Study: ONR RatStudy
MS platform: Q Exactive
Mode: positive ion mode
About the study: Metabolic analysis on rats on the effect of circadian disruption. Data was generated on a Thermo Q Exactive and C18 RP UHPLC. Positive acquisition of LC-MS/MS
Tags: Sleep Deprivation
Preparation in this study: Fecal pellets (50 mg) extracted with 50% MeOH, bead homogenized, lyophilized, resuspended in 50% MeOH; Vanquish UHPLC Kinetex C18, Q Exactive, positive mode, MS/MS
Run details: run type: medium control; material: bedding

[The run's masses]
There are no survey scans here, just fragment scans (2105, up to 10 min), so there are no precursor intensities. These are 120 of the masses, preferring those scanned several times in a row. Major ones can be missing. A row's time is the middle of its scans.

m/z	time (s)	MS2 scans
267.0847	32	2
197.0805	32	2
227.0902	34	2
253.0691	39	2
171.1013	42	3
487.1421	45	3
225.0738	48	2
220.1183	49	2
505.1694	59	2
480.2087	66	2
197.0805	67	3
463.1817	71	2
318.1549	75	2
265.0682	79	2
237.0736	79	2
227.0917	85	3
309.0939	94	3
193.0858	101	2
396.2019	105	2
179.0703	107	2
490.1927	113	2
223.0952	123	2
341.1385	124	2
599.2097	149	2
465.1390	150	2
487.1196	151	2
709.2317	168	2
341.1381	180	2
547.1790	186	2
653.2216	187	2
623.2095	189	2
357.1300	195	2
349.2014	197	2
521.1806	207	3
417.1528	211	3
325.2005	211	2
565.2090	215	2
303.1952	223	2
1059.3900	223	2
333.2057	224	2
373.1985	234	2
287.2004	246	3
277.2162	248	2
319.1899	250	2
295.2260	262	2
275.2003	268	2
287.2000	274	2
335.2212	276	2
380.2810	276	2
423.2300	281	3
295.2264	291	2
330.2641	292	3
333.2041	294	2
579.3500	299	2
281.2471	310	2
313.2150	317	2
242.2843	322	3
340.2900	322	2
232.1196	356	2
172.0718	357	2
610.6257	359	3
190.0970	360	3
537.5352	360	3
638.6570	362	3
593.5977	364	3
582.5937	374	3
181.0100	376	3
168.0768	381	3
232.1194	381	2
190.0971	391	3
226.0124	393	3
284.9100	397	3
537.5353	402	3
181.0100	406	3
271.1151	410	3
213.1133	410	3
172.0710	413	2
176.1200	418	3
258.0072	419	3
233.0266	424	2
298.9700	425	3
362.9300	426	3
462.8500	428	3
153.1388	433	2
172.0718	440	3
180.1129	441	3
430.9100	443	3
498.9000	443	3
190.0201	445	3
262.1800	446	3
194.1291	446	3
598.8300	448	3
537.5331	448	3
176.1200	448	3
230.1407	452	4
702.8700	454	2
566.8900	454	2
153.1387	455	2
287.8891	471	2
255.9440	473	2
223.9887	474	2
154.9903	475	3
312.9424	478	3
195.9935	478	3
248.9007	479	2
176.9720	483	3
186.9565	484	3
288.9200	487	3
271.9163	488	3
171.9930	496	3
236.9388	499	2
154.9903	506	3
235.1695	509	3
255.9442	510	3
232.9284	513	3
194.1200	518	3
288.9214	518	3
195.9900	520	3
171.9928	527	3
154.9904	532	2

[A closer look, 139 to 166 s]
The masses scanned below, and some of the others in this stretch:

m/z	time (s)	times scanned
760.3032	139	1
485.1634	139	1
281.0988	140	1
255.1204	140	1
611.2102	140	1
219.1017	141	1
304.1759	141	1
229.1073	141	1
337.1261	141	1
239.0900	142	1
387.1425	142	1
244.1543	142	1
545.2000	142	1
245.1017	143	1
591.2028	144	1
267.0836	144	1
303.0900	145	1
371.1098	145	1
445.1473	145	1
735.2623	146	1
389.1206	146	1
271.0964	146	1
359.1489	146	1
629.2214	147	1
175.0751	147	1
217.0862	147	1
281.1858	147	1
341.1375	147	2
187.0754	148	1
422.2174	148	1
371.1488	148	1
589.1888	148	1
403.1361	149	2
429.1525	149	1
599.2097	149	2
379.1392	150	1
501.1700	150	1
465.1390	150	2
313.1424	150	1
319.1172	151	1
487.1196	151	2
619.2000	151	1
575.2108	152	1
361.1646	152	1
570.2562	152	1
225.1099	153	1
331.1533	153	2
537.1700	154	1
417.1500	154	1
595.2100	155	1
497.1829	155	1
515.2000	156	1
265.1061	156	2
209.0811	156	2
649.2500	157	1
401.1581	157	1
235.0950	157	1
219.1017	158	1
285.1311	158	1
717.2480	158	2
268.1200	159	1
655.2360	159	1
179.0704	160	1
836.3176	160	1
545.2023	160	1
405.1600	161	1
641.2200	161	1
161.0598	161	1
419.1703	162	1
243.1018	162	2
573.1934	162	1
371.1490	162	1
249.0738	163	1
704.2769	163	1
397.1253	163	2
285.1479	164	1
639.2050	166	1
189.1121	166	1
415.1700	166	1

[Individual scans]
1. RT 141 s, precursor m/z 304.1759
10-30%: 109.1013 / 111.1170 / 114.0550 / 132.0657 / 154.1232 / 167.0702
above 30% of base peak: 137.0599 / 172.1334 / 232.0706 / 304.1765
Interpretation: Best ion formula, uncertain: C14H26NO6+.
Assigned peaks:
- m/z 304.1765 precursor
- m/z 172.1334 C9H18NO2+
- m/z 167.0702 C9H11O3+
- m/z 154.1232 C9H16NO+
- m/z 137.0599 C8H9O2+
- m/z 132.0657 C5H10NO3+
- m/z 114.0550 C5H8NO2+
- m/z 111.1170 C8H15+
- m/z 109.1013 C8H13+

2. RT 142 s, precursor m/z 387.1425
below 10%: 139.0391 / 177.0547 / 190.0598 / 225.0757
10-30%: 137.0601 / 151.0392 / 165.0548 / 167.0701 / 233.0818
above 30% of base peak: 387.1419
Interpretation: Best ion formula, uncertain: C21H23O7+.
Assigned peaks:
- m/z 387.1419 precursor
- m/z 233.0818 C13H13O4+
- m/z 225.0757 C11H13O5+
- m/z 177.0547 C10H9O3+
- m/z 167.0701 C9H11O3+
- m/z 165.0548 C9H9O3+
- m/z 151.0392 C8H7O3+
- m/z 139.0391 C7H7O3+
- m/z 137.0601 C8H9O2+
Possible structures for C21H22O7 [M+H]+ (probability):
- Magnolone, COc1ccc(C(=O)C2COC(c3ccc4c(c3)OCO4)C2CO)cc1OC, p=0.06
- COc1cc(C2CC3(O)CC(OC3=O)C2c2ccc(O)c(OC)c2)ccc1O, p=0.04
- not listed, p=0.90

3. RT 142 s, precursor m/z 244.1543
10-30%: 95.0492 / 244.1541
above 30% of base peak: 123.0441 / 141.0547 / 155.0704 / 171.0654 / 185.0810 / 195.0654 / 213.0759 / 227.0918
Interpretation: Likely formula C12H18O4 ([M+NH4]+, ion C12H22NO4+).
Assigned peaks:
- m/z 244.1541 precursor
- m/z 185.0810 C9H13O4+ loss of C3H9N
- m/z 171.0654 C8H11O4+ loss of C4H11N
- m/z 155.0704 C8H11O3+ loss of C4H11NO
- m/z 141.0547 C7H9O3+
- m/z 123.0441 C7H7O2+
- m/z 95.0492 C6H7O+

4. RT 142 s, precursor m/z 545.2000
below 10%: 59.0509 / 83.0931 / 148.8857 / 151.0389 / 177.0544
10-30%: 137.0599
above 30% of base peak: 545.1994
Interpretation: Best ion formula, uncertain: C26H34NaO11+.
Assigned peaks:
- m/z 545.1994 precursor
- m/z 177.0544 C10H9O3+
- m/z 151.0389 C8H7O3+
- m/z 137.0599 C8H9O2+

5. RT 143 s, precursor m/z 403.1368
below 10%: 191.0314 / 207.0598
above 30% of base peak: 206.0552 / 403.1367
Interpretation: [M+Na]+ of C19H24O8; best candidate, uncertain: COc1cc(C(O)C(CO)Oc2c(OC)cc(CO)cc2OC)ccc1O.
Assigned peaks:
- m/z 403.1367 precursor
- m/z 206.0552 C9H11NaO4+•
- m/z 191.0314 C8H8NaO4+
Possible structures for C19H24O8 [M+Na]+ (probability):
- COc1cc(C(O)C(CO)Oc2c(OC)cc(CO)cc2OC)ccc1O, p=0.57
- not listed, p=0.43

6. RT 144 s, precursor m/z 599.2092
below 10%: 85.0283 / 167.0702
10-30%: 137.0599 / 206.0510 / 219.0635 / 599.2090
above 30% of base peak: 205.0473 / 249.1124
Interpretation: Likely formula C29H36O12 ([M+Na]+, ion C29H36NaO12+).
Assigned peaks:
- m/z 599.2090 precursor
- m/z 249.1124 C14H17O4+
- m/z 219.0635 C10H12NaO4+
- m/z 205.0473 C9H10NaO4+
- m/z 167.0702 C9H11O3+
- m/z 137.0599 C8H9O2+
- m/z 85.0283 C4H5O2+

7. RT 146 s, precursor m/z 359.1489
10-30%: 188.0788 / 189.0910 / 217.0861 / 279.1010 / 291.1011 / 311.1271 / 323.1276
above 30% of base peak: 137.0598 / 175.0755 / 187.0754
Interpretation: Level 3: C20H22O6 | [M+H]+ | pinoresinol or isomer | C1OC(c2ccc(O)c(OC)c2)C2COC(c3ccc(O)c(OC)c3)C12.
Assigned peaks:
- m/z 323.1276 C20H19O4+ loss of 2 H2O
- m/z 311.1271 C19H19O4+ loss of CH4O2
- m/z 291.1011 C19H15O3+
- m/z 279.1010 C18H15O3+
- m/z 217.0861 C13H13O3+
- m/z 189.0910 C12H13O2+
- m/z 187.0754 C12H11O2+
- m/z 175.0755 C11H11O2+
- m/z 137.0598 C8H9O2+

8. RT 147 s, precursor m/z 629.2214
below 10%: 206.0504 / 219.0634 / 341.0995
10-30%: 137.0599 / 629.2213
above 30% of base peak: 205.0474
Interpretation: Likely formula C30H38O13 ([M+Na]+, ion C30H38NaO13+).
Assigned peaks:
- m/z 629.2213 precursor
- m/z 341.0995 C17H18NaO6+
- m/z 219.0634 C10H12NaO4+
- m/z 205.0474 C9H10NaO4+
- m/z 137.0599 C8H9O2+

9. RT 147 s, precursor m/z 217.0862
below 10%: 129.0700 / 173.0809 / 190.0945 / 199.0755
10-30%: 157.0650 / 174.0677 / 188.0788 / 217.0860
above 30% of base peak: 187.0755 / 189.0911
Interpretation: Level 3: related to the [M+H]+ ion of 3-Phenoxyphenol, Oc1cccc(Oc2ccccc2)c1, with +CH2O (+30.0106 Da). Formula C13H12O3, [M+H]+. The link is tentative.
Assigned peaks:
- m/z 217.0860 precursor
- m/z 189.0911 C12H13O2+ loss of CO
- m/z 187.0755 C12H11O2+ loss of CH2O
- m/z 174.0677 C11H10O2+•
- m/z 157.0650 C11H9O+ loss of C2H4O2
- m/z 129.0700 C10H9+ loss of C3H4O3

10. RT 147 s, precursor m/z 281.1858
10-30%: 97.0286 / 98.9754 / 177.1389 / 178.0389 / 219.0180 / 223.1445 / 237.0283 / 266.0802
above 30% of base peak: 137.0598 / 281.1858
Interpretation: Likely formula C15H24N2O3 ([M+H]+, ion C15H25N2O3+).

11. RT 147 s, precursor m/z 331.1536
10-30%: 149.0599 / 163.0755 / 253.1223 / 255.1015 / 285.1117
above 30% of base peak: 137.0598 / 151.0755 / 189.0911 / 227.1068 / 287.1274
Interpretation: Ion formula C19H23O5+; adduct and structure open.
Assigned peaks:
- m/z 287.1274 C17H19O4+ loss of C2H4O
- m/z 285.1117 C17H17O4+ loss of C2H6O
- m/z 255.1015 C16H15O3+ loss of C3H8O2
- m/z 253.1223 C17H17O2+ loss of C2H6O3
- m/z 227.1068 C15H15O2+
- m/z 189.0911 C12H13O2+
- m/z 163.0755 C10H11O2+
- m/z 151.0755 C9H11O2+
- m/z 149.0599 C9H9O2+
- m/z 137.0598 C8H9O2+

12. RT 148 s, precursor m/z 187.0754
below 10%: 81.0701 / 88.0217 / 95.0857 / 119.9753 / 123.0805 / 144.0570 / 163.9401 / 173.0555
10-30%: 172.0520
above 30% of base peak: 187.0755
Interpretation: Ion formula C12H11O2+; adduct and structure open.
Assigned peaks:
- m/z 187.0755 precursor
- m/z 172.0520 C11H8O2+•
- m/z 144.0570 C10H8O+•

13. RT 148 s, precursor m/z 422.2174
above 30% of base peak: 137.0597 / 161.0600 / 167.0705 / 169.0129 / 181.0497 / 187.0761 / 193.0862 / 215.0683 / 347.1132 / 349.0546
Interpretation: Likely formula C22H28O7 ([M+NH4]+, ion C22H32NO7+).
Assigned peaks:
- m/z 193.0862 C11H13O3+
- m/z 187.0761 C12H11O2+
- m/z 181.0497 C9H9O4+
- m/z 169.0129 C7H5O5+
- m/z 167.0705 C9H11O3+
- m/z 161.0600 C10H9O2+
- m/z 137.0597 C8H9O2+

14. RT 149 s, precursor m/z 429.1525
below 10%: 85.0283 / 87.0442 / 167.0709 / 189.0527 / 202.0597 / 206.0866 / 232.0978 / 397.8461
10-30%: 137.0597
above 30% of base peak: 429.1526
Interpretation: Best ion formula, uncertain: C21H26NaO8+.
Assigned peaks:
- m/z 429.1526 precursor
- m/z 202.0597 C10H11NaO3+•
- m/z 189.0527 C9H10NaO3+
- m/z 167.0709 C9H11O3+
- m/z 137.0597 C8H9O2+
- m/z 87.0442 C4H7O2+
- m/z 85.0283 C4H5O2+

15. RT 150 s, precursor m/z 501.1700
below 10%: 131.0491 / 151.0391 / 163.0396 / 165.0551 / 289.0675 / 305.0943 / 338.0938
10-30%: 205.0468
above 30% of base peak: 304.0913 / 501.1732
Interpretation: Likely formula C24H30O10 ([M+Na]+, ion C24H30NaO10+).
Assigned peaks:
- m/z 501.1732 precursor
- m/z 304.0913 C14H17NaO6+•
- m/z 289.0675 C13H14NaO6+
- m/z 205.0468 C9H10NaO4+
- m/z 165.0551 C9H9O3+
- m/z 163.0396 C9H7O3+
- m/z 151.0391 C8H7O3+
- m/z 131.0491 C9H7O+

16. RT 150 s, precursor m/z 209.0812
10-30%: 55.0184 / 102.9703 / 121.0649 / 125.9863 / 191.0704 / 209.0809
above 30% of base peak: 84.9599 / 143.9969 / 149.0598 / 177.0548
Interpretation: Ion formula C11H13O4+; adduct and structure open.

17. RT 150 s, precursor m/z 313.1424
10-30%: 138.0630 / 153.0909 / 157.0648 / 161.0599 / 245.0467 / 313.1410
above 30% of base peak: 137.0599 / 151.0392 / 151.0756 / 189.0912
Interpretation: Best ion formula, uncertain: C19H21O4+.
Assigned peaks:
- m/z 313.1410 precursor
- m/z 189.0912 C12H13O2+
- m/z 161.0599 C10H9O2+
- m/z 157.0648 C11H9O+
- m/z 153.0909 C9H13O2+
- m/z 151.0756 C9H11O2+
- m/z 151.0392 C8H7O3+
- m/z 137.0599 C8H9O2+

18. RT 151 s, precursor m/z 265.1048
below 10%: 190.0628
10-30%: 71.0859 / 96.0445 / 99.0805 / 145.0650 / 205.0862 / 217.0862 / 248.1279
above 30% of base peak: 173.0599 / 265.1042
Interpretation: Best ion formula, uncertain: C12H18NaO5+.
Assigned peaks:
- m/z 265.1042 precursor
- m/z 205.0862 C12H13O3+
- m/z 173.0599 C11H9O2+
- m/z 145.0650 C10H9O+
- m/z 99.0805 C6H11O+
- m/z 71.0859 C5H11+

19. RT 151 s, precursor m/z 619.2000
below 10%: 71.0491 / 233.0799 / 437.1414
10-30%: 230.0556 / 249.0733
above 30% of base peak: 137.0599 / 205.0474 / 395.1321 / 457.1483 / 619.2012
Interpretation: Best ion formula, uncertain: C28H36NaO14+.
Assigned peaks:
- m/z 619.2012 precursor
- m/z 457.1483 C22H26NaO9+
- m/z 437.1414 C19H26NaO10+
- m/z 249.0733 C11H14NaO5+
- m/z 230.0556 C11H11NaO4+•
- m/z 205.0474 C9H10NaO4+
- m/z 137.0599 C8H9O2+
- m/z 71.0491 C4H7O+

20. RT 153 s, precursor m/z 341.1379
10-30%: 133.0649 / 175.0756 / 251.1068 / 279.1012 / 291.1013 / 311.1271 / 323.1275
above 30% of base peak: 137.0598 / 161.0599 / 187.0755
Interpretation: Comes out with scan 7, and the two masses fit one molecule, C20H22O6, as [M+H]+ there and [M+H-H2O]+ here. That would make the ion C20H21O5+.
Assigned peaks:
- m/z 323.1275 C20H19O4+ loss of H2O
- m/z 311.1271 C19H19O4+ loss of CH2O
- m/z 291.1013 C19H15O3+
- m/z 279.1012 C18H15O3+ loss of C2H6O2
- m/z 251.1068 C17H15O2+ loss of C3H6O3
- m/z 187.0755 C12H11O2+
- m/z 175.0756 C11H11O2+
- m/z 161.0599 C10H9O2+
- m/z 137.0598 C8H9O2+
- m/z 133.0649 C9H9O+

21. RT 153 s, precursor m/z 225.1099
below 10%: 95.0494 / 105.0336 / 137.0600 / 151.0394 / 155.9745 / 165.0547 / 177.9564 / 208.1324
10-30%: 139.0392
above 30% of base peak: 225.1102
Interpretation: Best ion formula, uncertain: C10H18NaO4+. This spectrum alone may not be enough to confirm it.

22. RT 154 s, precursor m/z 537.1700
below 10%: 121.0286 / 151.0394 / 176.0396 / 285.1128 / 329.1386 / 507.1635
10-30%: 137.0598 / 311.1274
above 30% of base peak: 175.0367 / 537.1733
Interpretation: Likely formula C27H30O10 ([M+Na]+, ion C27H30NaO10+).
Assigned peaks:
- m/z 537.1733 precursor
- m/z 507.1635 C26H28NaO9+ loss of CH2O
- m/z 329.1386 C19H21O5+
- m/z 285.1128 C17H17O4+
- m/z 175.0367 C8H8NaO3+
- m/z 151.0394 C8H7O3+
- m/z 137.0598 C8H9O2+
- m/z 121.0286 C7H5O2+
Possible structures for C27H30O10 [M+Na]+ (probability):
- COc1cc(C(CO)C(=O)c2ccc(OC(CO)C(O)c3ccc(O)c(OC)c3)c(OC)c2)ccc1O, p=0.23
- not listed, p=0.77

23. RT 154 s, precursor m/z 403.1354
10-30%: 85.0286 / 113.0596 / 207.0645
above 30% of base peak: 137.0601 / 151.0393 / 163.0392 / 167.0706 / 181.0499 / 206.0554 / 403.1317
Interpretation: Likely formula C19H24O8 ([M+Na]+, ion C19H24NaO8+). This scan alone may not settle the call.
Assigned peaks:
- m/z 207.0645 C11H11O4+
- m/z 206.0554 C9H11NaO4+•
- m/z 181.0499 C9H9O4+
- m/z 167.0706 C9H11O3+
- m/z 163.0392 C9H7O3+
- m/z 151.0393 C8H7O3+
- m/z 137.0601 C8H9O2+
- m/z 113.0596 C6H9O2+
- m/z 85.0286 C4H5O2+
Possible structures for C19H24O8 [M+Na]+ (probability):
- COc1cc(C(O)C(CO)Oc2c(OC)cc(CO)cc2OC)ccc1O, p=0.28
- not listed, p=0.72

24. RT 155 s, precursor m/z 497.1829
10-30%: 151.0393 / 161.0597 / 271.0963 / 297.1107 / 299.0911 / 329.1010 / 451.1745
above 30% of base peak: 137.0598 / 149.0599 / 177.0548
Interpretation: Likely formula C27H28O9 ([M+H]+, ion C27H29O9+).
Assigned peaks:
- m/z 451.1745 C26H27O7+ loss of CH2O2
- m/z 329.1010 C18H17O6+
- m/z 299.0911 C17H15O5+
- m/z 297.1107 C18H17O4+
- m/z 271.0963 C16H15O4+
- m/z 177.0548 C10H9O3+
- m/z 161.0597 C10H9O2+
- m/z 151.0393 C8H7O3+
- m/z 149.0599 C9H9O2+
- m/z 137.0598 C8H9O2+

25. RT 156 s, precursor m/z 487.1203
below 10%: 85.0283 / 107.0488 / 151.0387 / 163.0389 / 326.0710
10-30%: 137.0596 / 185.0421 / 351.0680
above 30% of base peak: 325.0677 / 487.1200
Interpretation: [M+Na]+ of C22H24O11; a weak lead is COc1cc(OC2OC(CO)C(O)C(O)C2O)c2c(c1)OC(c1ccc(O)cc1)C(O)C2=O or something close to it.
Assigned peaks:
- m/z 487.1200 precursor
- m/z 351.0680 C14H16NaO9+
- m/z 325.0677 C16H14NaO6+
- m/z 185.0421 C6H10NaO5+
- m/z 163.0389 C9H7O3+
- m/z 151.0387 C8H7O3+
- m/z 137.0596 C8H9O2+
- m/z 107.0488 C7H7O+
- m/z 85.0283 C4H5O2+

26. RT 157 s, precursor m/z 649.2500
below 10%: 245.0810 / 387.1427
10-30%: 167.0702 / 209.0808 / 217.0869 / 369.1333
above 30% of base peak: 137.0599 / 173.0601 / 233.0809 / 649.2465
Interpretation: Best ion formula, uncertain: C32H41O14+.
Assigned peaks:
- m/z 649.2465 precursor
- m/z 387.1427 C21H23O7+
- m/z 369.1333 C21H21O6+
- m/z 245.0810 C14H13O4+
- m/z 233.0809 C13H13O4+
- m/z 217.0869 C13H13O3+
- m/z 209.0808 C11H13O4+
- m/z 173.0601 C11H9O2+
- m/z 167.0702 C9H11O3+
- m/z 137.0599 C8H9O2+

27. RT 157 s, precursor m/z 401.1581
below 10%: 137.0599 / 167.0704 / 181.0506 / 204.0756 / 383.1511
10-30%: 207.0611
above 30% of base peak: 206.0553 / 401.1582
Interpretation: Likely formula C20H26O7 ([M+Na]+, ion C20H26NaO7+). This scan alone may not settle the call.
Assigned peaks:
- m/z 401.1582 precursor
- m/z 206.0553 C9H11NaO4+•
- m/z 181.0506 C9H9O4+
- m/z 167.0704 C9H11O3+
- m/z 137.0599 C8H9O2+
Possible structures for C20H26O7 [M+Na]+ (probability):
- 4,7,9,9'-Tetrahydroxy-3,3'-dimethoxy-8-O-4'-neolignan, COc1cc(C(O)C(CO)Oc2ccc(CCCO)cc2OC)ccc1O, p=0.39
- not listed, p=0.61

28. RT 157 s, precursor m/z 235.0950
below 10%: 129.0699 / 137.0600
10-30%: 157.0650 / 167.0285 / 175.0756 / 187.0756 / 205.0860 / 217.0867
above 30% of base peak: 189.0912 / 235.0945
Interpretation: Best ion formula, uncertain: C11H16NaO4+. This ion alone may not settle the call.

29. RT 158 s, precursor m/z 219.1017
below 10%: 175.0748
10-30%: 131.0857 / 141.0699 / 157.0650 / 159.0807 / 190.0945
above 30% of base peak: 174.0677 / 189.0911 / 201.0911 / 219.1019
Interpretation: Ion formula C13H15O3+; adduct and structure open.
Assigned peaks:
- m/z 219.1019 precursor
- m/z 201.0911 C13H13O2+ loss of H2O
- m/z 189.0911 C12H13O2+ loss of CH2O
- m/z 175.0748 C11H11O2+ loss of C2H4O
- m/z 174.0677 C11H10O2+•
- m/z 159.0807 C11H11O+ loss of C2H4O2
- m/z 157.0650 C11H9O+ loss of C2H6O2
- m/z 141.0699 C11H9+ loss of C2H6O3
- m/z 131.0857 C10H11+ loss of C3H4O3

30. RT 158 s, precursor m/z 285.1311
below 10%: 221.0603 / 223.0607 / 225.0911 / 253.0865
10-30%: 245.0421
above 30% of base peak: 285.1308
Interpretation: Ion formula C12H22NaO6+; adduct and structure open. This ion alone may not settle the call.

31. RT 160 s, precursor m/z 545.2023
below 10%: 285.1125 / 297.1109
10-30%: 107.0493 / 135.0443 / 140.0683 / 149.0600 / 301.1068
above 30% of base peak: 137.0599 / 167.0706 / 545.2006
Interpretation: Likely formula C28H32O11 ([M+H]+, ion C28H33O11+).
Assigned peaks:
- m/z 545.2006 precursor
- m/z 301.1068 C17H17O5+
- m/z 297.1109 C18H17O4+
- m/z 285.1125 C17H17O4+
- m/z 167.0706 C9H11O3+
- m/z 149.0600 C9H9O2+
- m/z 137.0599 C8H9O2+
- m/z 135.0443 C8H7O2+
- m/z 107.0493 C7H7O+

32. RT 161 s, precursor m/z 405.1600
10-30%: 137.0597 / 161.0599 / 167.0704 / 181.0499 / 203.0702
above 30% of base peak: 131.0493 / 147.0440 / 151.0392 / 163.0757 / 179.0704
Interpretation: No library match. No confident formula.

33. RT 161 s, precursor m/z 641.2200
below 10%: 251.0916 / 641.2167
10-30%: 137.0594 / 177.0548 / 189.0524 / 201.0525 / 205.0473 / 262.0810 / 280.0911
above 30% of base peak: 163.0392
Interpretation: Likely formula C31H38O13 ([M+Na]+, ion C31H38NaO13+). This scan alone may not settle the call.
Assigned peaks:
- m/z 641.2167 precursor
- m/z 280.0911 C12H17NaO6+•
- m/z 262.0810 C12H15NaO5+•
- m/z 251.0916 C13H15O5+
- m/z 205.0473 C9H10NaO4+
- m/z 201.0525 C10H10NaO3+
- m/z 189.0524 C9H10NaO3+
- m/z 177.0548 C10H9O3+
- m/z 163.0392 C9H7O3+
- m/z 137.0594 C8H9O2+

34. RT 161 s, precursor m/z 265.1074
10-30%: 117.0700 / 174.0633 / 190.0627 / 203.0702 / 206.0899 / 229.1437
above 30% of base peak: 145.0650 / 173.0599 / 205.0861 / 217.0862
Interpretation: Ion formula C14H17O5+; adduct and structure open. Possibly formed in the source.
Assigned peaks:
- m/z 217.0862 C13H13O3+ loss of CH4O2
- m/z 205.0861 C12H13O3+ loss of C2H4O2
- m/z 203.0702 C12H11O3+ loss of C2H6O2
- m/z 190.0627 C11H10O3+•
- m/z 173.0599 C11H9O2+ loss of C3H8O3
- m/z 145.0650 C10H9O+
- m/z 117.0700 C9H9+

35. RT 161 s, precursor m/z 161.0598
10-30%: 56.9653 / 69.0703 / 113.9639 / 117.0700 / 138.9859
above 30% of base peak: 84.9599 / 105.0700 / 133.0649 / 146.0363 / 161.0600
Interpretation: Ion formula C10H9O2+; adduct and structure open.
Assigned peaks:
- m/z 161.0600 precursor
- m/z 146.0363 C9H6O2+•
- m/z 133.0649 C9H9O+ loss of CO
- m/z 117.0700 C9H9+ loss of CO2
- m/z 105.0700 C8H9+ loss of C2O2

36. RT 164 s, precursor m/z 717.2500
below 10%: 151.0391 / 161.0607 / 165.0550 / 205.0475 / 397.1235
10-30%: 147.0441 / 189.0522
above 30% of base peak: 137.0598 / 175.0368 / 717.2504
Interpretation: Best ion formula, uncertain: C37H42NaO13+. This ion alone may not settle the call.
Assigned peaks:
- m/z 717.2504 precursor
- m/z 205.0475 C9H10NaO4+
- m/z 189.0522 C9H10NaO3+
- m/z 175.0368 C8H8NaO3+
- m/z 165.0550 C9H9O3+
- m/z 161.0607 C10H9O2+
- m/z 151.0391 C8H7O3+
- m/z 147.0441 C9H7O2+
- m/z 137.0598 C8H9O2+

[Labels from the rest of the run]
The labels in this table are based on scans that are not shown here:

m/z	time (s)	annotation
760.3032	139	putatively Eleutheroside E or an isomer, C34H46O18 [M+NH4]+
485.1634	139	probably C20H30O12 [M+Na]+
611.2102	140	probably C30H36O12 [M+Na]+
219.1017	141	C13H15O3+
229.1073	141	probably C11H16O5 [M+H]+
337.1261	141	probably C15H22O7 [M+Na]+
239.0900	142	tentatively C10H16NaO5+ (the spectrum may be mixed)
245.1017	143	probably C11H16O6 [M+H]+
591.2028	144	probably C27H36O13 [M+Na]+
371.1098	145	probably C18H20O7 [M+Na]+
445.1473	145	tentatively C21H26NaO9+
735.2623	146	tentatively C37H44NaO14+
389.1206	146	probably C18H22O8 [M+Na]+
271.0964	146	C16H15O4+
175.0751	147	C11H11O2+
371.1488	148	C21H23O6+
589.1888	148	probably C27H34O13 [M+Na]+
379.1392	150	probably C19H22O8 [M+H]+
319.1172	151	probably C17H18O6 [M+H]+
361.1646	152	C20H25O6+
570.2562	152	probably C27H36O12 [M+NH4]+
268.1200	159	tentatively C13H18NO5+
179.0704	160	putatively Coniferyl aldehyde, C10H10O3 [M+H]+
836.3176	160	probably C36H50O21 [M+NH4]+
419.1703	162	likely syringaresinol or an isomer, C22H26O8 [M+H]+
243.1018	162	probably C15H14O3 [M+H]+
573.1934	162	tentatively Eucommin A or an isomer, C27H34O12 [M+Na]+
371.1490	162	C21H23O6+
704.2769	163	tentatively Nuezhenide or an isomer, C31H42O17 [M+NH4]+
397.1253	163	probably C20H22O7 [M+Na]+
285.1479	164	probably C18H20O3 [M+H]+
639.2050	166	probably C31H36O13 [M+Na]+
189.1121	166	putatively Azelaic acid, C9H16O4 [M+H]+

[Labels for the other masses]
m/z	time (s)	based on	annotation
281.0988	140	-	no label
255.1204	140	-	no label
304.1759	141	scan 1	tentatively C14H26NO6+
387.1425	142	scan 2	tentatively C21H23O7+
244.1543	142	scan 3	probably C12H18O4 [M+NH4]+
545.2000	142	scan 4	tentatively C26H34NaO11+
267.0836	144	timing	probably [M+Na]+ of the molecule that gives 245.1017 (C11H16O6)
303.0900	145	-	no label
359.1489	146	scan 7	tentatively pinoresinol or an isomer, C20H22O6 [M+H]+
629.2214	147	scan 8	probably C30H38O13 [M+Na]+
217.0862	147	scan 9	probably C13H12O3 [M+H]+
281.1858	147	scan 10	probably C15H24N2O3 [M+H]+
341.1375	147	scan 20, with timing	probably [M+H-H2O]+ of the molecule that gives 359.1489 (tentatively pinoresinol or an isomer)
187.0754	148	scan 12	C12H11O2+
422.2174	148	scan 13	probably C22H28O7 [M+NH4]+
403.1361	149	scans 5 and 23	tentatively COc1cc(C(O)C(CO)Oc2c(OC)cc(CO)cc2OC)ccc1O, C19H24O8 [M+Na]+
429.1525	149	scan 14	tentatively C21H26NaO8+
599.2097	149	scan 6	probably C29H36O12 [M+Na]+
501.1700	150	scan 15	probably C24H30O10 [M+Na]+
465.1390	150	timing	probably [M+H]+ of the molecule that gives 487.1196 (C22H24O11)
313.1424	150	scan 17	tentatively C19H21O4+
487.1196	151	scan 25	tentatively COc1cc(OC2OC(CO)C(O)C(O)C2O)c2c(c1)OC(c1ccc(O)cc1)C(O)C2=O or an isomer, C22H24O11 [M+Na]+
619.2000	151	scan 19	tentatively C28H36NaO14+
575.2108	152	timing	probably [M+Na]+ of the molecule that gives 570.2562 (C27H36O12)
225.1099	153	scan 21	tentatively C10H18NaO4+
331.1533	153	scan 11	C19H23O5+
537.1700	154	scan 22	probably C27H30O10 [M+Na]+
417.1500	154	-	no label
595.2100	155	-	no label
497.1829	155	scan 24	probably C27H28O9 [M+H]+
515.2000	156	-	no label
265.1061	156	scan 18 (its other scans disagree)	tentatively C12H18NaO5+
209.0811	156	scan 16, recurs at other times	probably C11H13O4+ (perhaps background, or a peak's tail)
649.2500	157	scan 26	tentatively C32H41O14+
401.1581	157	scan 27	probably C20H26O7 [M+Na]+
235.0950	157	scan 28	tentatively C11H16NaO4+
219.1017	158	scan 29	C13H15O3+
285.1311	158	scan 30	probably C12H22NaO6+
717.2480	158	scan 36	tentatively C37H42NaO13+
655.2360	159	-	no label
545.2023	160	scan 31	probably C28H32O11 [M+H]+
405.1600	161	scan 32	no label
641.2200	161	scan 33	probably C31H38O13 [M+Na]+
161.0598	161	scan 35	C10H9O2+
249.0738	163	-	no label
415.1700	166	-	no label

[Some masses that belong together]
- At 143 s, 2 masses probably come from one molecule, C11H16O6: 245.1017 [M+H]+ and 267.0836 [M+Na]+.
- At 146 s, 2 masses probably come from one molecule, tentatively pinoresinol or an isomer (C20H22O6): 359.1489 [M+H]+ and 341.1375 [M+H-H2O]+.
- At 151 s, 2 masses probably come from one molecule, tentatively COc1cc(OC2OC(CO)C(O)C(O)C2O)c2c(c1)OC(c1ccc(O)cc1)C(O)C2=O or an isomer (C22H24O11): 487.1196 [M+Na]+ and 465.1390 [M+H]+.
- At 152 s, 2 masses probably come from one molecule, C27H36O12: 570.2562 [M+NH4]+ and 575.2108 [M+Na]+.